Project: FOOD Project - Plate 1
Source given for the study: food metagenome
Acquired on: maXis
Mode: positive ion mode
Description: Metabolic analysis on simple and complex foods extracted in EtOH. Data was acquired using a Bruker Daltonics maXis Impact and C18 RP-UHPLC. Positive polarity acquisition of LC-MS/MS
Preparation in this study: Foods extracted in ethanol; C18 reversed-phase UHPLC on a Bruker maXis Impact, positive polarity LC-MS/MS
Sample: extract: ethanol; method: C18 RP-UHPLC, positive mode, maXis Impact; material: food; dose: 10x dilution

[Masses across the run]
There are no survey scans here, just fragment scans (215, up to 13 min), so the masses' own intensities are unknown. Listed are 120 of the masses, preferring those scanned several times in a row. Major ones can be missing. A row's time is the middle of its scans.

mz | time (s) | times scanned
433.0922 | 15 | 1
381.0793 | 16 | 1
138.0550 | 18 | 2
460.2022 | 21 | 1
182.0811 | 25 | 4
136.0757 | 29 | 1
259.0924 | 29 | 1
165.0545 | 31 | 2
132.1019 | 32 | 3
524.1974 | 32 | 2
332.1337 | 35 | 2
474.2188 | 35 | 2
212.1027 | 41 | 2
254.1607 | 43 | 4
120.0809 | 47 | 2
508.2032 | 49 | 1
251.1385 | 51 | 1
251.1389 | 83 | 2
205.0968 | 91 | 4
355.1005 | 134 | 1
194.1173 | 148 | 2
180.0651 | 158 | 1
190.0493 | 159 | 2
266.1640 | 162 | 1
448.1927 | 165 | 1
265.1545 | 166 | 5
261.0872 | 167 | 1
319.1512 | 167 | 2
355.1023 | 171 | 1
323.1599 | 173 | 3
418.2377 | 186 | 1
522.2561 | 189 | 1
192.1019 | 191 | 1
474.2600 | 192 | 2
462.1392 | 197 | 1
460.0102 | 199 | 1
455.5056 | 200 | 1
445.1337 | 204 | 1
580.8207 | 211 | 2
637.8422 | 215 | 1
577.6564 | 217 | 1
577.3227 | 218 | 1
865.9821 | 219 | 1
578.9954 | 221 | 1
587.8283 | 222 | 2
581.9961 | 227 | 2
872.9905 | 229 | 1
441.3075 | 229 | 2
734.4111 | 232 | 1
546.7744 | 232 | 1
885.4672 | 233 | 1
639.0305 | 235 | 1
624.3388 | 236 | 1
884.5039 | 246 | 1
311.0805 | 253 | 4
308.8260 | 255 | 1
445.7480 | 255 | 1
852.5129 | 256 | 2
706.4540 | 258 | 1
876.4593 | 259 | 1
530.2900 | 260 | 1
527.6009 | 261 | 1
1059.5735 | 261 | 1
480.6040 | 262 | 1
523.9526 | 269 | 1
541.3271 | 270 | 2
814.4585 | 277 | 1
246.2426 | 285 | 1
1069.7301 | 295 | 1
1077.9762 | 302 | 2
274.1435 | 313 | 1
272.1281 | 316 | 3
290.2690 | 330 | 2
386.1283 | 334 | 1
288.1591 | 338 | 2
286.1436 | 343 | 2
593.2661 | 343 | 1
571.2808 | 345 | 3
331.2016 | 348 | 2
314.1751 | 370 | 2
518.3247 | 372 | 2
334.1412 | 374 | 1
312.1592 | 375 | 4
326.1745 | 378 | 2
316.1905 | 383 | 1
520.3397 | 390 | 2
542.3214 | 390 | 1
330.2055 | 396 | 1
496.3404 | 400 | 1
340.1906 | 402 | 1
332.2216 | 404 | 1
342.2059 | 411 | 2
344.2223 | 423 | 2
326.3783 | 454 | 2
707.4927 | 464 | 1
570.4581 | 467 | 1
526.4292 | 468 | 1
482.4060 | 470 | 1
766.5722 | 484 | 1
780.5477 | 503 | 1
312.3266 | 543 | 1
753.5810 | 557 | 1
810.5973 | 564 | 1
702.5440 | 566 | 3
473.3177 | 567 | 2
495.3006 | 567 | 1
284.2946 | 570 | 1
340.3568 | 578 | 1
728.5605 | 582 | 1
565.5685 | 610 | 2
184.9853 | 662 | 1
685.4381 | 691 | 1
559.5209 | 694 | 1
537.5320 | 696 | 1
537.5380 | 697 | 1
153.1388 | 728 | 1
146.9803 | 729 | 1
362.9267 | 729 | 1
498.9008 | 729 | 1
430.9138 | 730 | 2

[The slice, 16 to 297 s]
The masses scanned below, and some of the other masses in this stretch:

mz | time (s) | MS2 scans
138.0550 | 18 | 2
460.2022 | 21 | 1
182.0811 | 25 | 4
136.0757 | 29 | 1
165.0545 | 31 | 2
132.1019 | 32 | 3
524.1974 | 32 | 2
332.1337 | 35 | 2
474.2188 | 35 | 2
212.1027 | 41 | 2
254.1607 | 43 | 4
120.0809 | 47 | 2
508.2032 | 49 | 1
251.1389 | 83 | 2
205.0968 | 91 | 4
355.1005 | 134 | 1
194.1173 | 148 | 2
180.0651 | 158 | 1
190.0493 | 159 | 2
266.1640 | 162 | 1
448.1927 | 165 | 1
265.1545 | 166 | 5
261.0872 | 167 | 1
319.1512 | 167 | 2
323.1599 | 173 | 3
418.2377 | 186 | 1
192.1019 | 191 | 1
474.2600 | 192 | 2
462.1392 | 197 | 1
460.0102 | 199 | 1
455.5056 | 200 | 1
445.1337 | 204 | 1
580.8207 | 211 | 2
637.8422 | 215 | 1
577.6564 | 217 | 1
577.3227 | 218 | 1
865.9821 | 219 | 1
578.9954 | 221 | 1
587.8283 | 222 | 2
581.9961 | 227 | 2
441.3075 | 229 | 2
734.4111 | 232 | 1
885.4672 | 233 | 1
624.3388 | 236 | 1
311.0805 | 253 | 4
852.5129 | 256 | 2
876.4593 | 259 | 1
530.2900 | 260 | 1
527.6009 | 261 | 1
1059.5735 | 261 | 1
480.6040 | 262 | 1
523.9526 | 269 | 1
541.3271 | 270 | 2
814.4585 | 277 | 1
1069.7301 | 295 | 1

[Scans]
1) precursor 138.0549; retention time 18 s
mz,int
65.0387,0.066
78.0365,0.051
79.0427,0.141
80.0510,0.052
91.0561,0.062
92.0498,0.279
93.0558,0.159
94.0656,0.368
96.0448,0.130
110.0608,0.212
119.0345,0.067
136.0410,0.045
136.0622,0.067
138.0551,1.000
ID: Best ion formula, uncertain: C7H8NO2+. A better scan would help confirm this.
Peak formulas, by exact mass: 65.0387 C5H5+ loss of C2H3NO2; 92.0498 C6H6N+ loss of CH2O2; 94.0656 C6H8N+ loss of CO2; 96.0448 C5H6NO+ loss of C2H2O; 110.0608 C6H8NO+ loss of CO; 138.0551 C7H8NO2+ (precursor)

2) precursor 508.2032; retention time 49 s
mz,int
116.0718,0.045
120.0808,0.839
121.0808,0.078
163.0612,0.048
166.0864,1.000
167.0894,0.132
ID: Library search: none. No formula scored well. Low-mass fragments fit 166.0864 C9H12NO2+, 120.0808 C8H10N+. Commonly read as 120.0808 (phenylalanine immonium), though other structures fit.

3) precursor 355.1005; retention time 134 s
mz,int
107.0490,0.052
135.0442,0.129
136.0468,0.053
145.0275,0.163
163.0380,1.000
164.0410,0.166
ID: Best ion formula, uncertain: C14H20NaO9+. This spectrum alone may not be enough to confirm it.
Peak formulas, by exact mass: 107.0490 C7H7O+; 135.0442 C8H7O2+; 145.0275 C9H5O2+; 163.0380 C9H7O3+

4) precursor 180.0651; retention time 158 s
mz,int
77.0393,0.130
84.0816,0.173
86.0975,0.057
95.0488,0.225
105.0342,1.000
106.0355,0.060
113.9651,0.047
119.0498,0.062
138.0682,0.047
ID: Best ion formula, uncertain: C9H10NO3+. This ion alone may not settle the call.
Peak formulas, by exact mass: 77.0393 C6H5+; 95.0488 C6H7O+ loss of C3H3NO2; 105.0342 C7H5O+ loss of C2H5NO2; 119.0498 C8H7O+ loss of CH3NO2

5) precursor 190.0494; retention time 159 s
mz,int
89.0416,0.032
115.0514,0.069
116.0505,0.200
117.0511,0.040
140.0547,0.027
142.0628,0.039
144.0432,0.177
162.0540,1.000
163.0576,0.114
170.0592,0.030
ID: Best ion formula, uncertain: C10H8NO3+. This ion alone may not settle the call.
Peak formulas, by exact mass: 162.0540 C9H8NO2+ loss of CO

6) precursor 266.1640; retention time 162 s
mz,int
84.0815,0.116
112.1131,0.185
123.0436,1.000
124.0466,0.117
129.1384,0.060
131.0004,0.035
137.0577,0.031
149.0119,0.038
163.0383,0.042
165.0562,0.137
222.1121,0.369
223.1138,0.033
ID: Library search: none. No formula scored well. Low-mass fragments fit 129.1384 C7H17N2+.

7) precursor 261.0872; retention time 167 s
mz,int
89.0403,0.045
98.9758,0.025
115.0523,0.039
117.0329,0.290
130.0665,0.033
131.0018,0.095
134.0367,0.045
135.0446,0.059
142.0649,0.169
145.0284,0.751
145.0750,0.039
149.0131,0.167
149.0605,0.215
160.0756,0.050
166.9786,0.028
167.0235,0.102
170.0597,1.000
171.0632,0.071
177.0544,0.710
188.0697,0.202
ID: Ion C13H13N2O4+, likely [M+H]+ of C13H12N2O4; structure open.
Structure candidates for C13H12N2O4 [M+H]+, most likely first: COc1cc(C=CC(=O)Nc2cnoc2)ccc1O (in silico) 9%; COc1cc(C=CC(=O)Nc2ccon2)ccc1O (in silico) 8%; none of these 83%
Peak formulas, by exact mass: 117.0329 C8H5O+; 135.0446 C8H7O2+; 142.0649 C10H8N+; 145.0284 C9H5O2+; 149.0605 C9H9O2+; 160.0756 C10H10NO+; 170.0597 C11H8NO+ loss of C2H5NO3; 177.0544 C10H9O3+ loss of C3H4N2O; 188.0697 C11H10NO2+ loss of C2H3NO2

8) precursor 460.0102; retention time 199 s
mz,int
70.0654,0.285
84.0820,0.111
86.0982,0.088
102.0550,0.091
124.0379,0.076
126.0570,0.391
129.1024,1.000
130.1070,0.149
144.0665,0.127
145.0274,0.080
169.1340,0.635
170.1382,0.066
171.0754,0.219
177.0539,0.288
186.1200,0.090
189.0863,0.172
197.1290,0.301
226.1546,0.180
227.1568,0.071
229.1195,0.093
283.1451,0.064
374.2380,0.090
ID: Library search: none. No formula scored well. Low-mass fragments fit 169.1340 C9H17N2O+, 129.1024 C6H13N2O+, 102.0550 C4H8NO2+, 70.0654 C4H8N+. Commonly read as 70.0654 (proline immonium), though other structures fit.

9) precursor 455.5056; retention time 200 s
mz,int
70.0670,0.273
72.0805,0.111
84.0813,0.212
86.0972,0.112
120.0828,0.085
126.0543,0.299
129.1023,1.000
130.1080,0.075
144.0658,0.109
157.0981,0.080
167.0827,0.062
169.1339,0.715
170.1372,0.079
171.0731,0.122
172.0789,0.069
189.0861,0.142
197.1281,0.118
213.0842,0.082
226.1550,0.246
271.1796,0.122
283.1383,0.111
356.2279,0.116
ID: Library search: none. No formula scored well. Low-mass fragments fit 169.1339 C9H17N2O+, 144.0658 C6H10NO3+, 129.1023 C6H13N2O+, 84.0813 C5H10N+, 72.0805 C4H10N+. Commonly read as 84.0813 (lysine or pipecolate immonium), though other structures fit.

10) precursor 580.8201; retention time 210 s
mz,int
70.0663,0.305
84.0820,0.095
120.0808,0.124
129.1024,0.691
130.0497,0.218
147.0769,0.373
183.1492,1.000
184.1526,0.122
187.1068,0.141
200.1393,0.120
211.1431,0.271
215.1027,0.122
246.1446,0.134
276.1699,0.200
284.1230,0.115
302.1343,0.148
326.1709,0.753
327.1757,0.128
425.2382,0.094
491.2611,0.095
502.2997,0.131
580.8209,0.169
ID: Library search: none. No formula scored well. Low-mass fragments fit 147.0769 C5H11N2O3+, 130.0497 C5H8NO3+, 129.1024 C6H13N2O+, 120.0808 C8H10N+.

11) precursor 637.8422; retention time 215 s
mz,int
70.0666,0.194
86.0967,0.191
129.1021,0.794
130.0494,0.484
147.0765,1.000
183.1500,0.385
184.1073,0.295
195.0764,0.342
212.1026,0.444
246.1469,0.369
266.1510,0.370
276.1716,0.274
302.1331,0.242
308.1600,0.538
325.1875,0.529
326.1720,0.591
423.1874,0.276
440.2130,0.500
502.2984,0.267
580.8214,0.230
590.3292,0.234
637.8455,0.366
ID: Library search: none. No formula scored well. Low-mass fragments fit 147.0765 C5H11N2O3+, 130.0494 C5H8NO3+, 129.1021 C6H13N2O+, 86.0967 C5H12N+. Commonly read as 86.0967 (leucine or isoleucine immonium), though other structures fit.

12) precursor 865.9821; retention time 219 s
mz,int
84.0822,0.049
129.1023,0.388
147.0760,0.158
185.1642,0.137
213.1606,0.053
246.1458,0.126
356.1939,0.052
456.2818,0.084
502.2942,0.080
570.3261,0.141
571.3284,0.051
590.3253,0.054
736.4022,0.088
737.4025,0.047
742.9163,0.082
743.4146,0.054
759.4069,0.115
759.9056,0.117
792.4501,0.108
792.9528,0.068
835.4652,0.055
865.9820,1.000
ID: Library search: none. No formula scored well. Low-mass fragments fit 147.0760 C5H11N2O3+, 129.1023 C6H13N2O+.

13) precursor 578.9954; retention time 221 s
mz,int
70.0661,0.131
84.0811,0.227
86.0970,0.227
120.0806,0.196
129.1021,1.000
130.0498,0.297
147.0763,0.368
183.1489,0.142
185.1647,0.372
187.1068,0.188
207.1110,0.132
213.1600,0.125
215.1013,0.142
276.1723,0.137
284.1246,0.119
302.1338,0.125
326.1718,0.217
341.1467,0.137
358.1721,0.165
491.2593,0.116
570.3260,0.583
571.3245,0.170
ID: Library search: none. No formula scored well. Low-mass fragments fit 147.0763 C5H11N2O3+, 130.0498 C5H8NO3+, 129.1021 C6H13N2O+, 120.0806 C8H10N+, 86.0970 C5H12N+, 84.0811 C5H10N+. Commonly read as 120.0806 (phenylalanine immonium), 86.0970 (leucine or isoleucine immonium), 84.0811 (lysine or pipecolate immonium), though other structures fit.

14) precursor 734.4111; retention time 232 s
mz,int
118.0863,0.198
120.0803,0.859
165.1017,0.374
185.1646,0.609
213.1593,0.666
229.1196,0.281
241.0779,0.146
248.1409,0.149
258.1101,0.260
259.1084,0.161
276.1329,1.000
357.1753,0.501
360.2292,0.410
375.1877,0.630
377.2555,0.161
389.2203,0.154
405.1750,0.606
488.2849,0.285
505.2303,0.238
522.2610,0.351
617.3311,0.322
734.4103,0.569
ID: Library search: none. No formula scored well. Low-mass fragments fit 120.0803 C8H10N+, 118.0863 C5H12NO2+. Commonly read as 120.0803 (phenylalanine immonium), though other structures fit.

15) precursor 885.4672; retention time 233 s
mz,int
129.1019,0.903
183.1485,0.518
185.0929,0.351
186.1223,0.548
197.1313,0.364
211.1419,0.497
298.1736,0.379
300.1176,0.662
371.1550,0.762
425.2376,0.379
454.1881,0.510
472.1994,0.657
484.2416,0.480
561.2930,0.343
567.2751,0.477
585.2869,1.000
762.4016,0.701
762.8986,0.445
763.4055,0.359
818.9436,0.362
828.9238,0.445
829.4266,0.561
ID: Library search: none. No formula scored well. Low-mass fragments fit 129.1019 C6H13N2O+.

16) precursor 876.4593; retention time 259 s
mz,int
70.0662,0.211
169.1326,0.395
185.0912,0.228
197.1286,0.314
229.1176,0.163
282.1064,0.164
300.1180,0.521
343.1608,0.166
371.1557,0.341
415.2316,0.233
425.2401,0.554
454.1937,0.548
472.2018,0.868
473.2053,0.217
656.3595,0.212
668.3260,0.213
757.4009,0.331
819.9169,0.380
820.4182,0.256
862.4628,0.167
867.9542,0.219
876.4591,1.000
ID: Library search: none. No formula scored well.

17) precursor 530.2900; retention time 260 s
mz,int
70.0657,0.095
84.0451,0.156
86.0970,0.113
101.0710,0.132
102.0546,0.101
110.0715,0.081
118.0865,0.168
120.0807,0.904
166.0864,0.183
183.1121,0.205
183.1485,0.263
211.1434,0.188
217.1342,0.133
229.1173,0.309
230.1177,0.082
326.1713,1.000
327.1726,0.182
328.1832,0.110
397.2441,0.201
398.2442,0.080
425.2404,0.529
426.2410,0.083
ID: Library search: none. No formula scored well. Low-mass fragments fit 166.0864 C9H12NO2+, 120.0807 C8H10N+, 118.0865 C5H12NO2+, 110.0715 C5H8N3+, 102.0546 C4H8NO2+, 101.0710 C4H9N2O+. Commonly read as 120.0807 (phenylalanine immonium), though other structures fit.

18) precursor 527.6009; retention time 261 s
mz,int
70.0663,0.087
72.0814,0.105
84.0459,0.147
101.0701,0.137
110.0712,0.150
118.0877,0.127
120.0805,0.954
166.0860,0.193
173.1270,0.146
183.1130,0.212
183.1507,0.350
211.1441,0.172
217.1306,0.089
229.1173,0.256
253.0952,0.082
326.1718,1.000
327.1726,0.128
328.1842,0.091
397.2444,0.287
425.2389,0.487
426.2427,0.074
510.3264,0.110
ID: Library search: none. No formula scored well. Low-mass fragments fit 120.0805 C8H10N+, 110.0712 C5H8N3+. Commonly read as 120.0805 (phenylalanine immonium), 110.0712 (histidine immonium), though other structures fit.

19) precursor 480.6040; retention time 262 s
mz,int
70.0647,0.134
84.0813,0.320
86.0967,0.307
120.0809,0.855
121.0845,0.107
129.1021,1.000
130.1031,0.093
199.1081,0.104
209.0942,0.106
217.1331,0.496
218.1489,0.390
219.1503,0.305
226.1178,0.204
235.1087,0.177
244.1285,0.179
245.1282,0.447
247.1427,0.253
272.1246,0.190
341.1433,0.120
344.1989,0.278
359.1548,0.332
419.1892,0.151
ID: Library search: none. No formula scored well. Low-mass fragments fit 129.1021 C6H13N2O+, 120.0809 C8H10N+, 86.0967 C5H12N+, 84.0813 C5H10N+, 70.0647 C4H8N+. Commonly read as 120.0809 (phenylalanine immonium), 86.0967 (leucine or isoleucine immonium), 84.0813 (lysine or pipecolate immonium), though other structures fit.

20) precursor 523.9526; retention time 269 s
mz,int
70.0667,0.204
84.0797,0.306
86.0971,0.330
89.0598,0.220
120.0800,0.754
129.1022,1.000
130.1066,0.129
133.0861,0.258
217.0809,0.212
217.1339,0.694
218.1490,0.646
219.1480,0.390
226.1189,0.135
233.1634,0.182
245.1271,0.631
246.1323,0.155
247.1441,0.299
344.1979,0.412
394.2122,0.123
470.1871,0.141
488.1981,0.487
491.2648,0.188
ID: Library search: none. No formula scored well. Low-mass fragments fit 133.0861 C6H13O3+, 129.1022 C6H13N2O+, 89.0598 C4H9O2+. Commonly read as 133.0861 (polyethylene glycol unit), 89.0598 (polyethylene glycol unit), though other structures fit.

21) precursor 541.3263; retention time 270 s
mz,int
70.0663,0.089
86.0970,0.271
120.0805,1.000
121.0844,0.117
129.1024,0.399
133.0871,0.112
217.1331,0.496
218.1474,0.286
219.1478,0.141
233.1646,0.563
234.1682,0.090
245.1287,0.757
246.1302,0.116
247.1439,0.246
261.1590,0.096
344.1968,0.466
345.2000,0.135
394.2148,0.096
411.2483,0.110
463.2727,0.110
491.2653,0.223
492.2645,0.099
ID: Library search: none. No formula scored well. Low-mass fragments fit 129.1024 C6H13N2O+, 120.0805 C8H10N+, 86.0970 C5H12N+. Commonly read as 120.0805 (phenylalanine immonium), 86.0970 (leucine or isoleucine immonium), though other structures fit.

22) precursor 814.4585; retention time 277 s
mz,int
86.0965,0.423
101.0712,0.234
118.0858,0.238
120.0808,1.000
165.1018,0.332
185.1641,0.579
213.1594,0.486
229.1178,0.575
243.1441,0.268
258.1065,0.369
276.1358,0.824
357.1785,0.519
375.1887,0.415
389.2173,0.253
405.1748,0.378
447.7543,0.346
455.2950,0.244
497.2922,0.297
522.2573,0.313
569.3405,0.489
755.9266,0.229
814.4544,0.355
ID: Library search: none. No formula scored well. Low-mass fragments fit 165.1018 C9H13N2O+, 120.0808 C8H10N+, 118.0858 C5H12NO2+, 101.0712 C4H9N2O+, 86.0965 C5H12N+. Commonly read as 120.0808 (phenylalanine immonium), 86.0965 (leucine or isoleucine immonium), though other structures fit.

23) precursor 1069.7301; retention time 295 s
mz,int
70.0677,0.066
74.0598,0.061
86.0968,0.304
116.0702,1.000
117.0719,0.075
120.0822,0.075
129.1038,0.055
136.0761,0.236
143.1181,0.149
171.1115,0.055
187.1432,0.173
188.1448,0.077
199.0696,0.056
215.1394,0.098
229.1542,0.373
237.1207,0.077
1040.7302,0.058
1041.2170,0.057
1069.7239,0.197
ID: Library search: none. No formula scored well. Low-mass fragments fit 143.1181 C7H15N2O+, 136.0761 C8H10NO+, 116.0702 C5H10NO2+, 86.0968 C5H12N+, 74.0598 C3H8NO+. Commonly read as 136.0761 (tyrosine immonium), 86.0968 (leucine or isoleucine immonium), though other structures fit.

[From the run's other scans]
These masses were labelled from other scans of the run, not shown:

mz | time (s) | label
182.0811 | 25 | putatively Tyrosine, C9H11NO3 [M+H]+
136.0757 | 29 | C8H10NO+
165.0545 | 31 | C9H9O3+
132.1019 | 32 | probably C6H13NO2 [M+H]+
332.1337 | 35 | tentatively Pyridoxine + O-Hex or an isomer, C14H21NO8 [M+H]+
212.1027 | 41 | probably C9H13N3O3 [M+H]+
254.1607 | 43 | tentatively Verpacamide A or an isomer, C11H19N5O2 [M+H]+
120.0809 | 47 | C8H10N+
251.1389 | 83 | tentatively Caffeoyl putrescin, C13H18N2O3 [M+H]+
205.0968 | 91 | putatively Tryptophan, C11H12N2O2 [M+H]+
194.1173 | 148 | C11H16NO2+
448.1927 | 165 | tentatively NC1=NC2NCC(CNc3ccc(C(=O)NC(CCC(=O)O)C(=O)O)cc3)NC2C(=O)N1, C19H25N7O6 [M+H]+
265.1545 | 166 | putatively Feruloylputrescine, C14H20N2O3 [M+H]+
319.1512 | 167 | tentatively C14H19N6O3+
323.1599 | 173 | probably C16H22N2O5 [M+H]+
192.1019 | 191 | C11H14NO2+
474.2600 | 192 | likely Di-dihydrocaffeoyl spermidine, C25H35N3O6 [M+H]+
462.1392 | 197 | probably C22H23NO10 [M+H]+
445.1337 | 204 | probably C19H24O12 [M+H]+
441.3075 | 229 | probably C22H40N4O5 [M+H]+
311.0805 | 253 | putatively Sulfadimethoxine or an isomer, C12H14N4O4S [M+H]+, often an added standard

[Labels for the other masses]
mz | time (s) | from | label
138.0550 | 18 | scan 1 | tentatively C7H8NO2+
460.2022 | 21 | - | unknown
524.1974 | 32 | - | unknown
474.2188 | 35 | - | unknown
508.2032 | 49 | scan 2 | unknown
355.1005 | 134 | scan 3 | tentatively C14H20NaO9+
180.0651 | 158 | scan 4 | tentatively C9H10NO3+
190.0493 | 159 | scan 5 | tentatively C10H8NO3+
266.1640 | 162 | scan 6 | unknown
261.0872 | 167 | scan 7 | probably C13H12N2O4 [M+H]+
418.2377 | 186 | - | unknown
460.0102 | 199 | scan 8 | unknown
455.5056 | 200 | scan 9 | unknown
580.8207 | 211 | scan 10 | unknown
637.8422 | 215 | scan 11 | unknown
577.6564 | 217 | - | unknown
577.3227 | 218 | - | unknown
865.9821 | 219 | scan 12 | unknown
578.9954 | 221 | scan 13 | unknown
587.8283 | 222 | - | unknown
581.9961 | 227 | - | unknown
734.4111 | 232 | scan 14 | unknown
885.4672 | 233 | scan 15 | unknown
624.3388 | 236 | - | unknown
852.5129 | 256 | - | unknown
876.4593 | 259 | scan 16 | unknown
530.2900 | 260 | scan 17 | unknown
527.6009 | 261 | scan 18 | unknown
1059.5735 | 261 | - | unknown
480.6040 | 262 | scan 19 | unknown
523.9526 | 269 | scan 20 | unknown
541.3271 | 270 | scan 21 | unknown
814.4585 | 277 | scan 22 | unknown
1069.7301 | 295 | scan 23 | unknown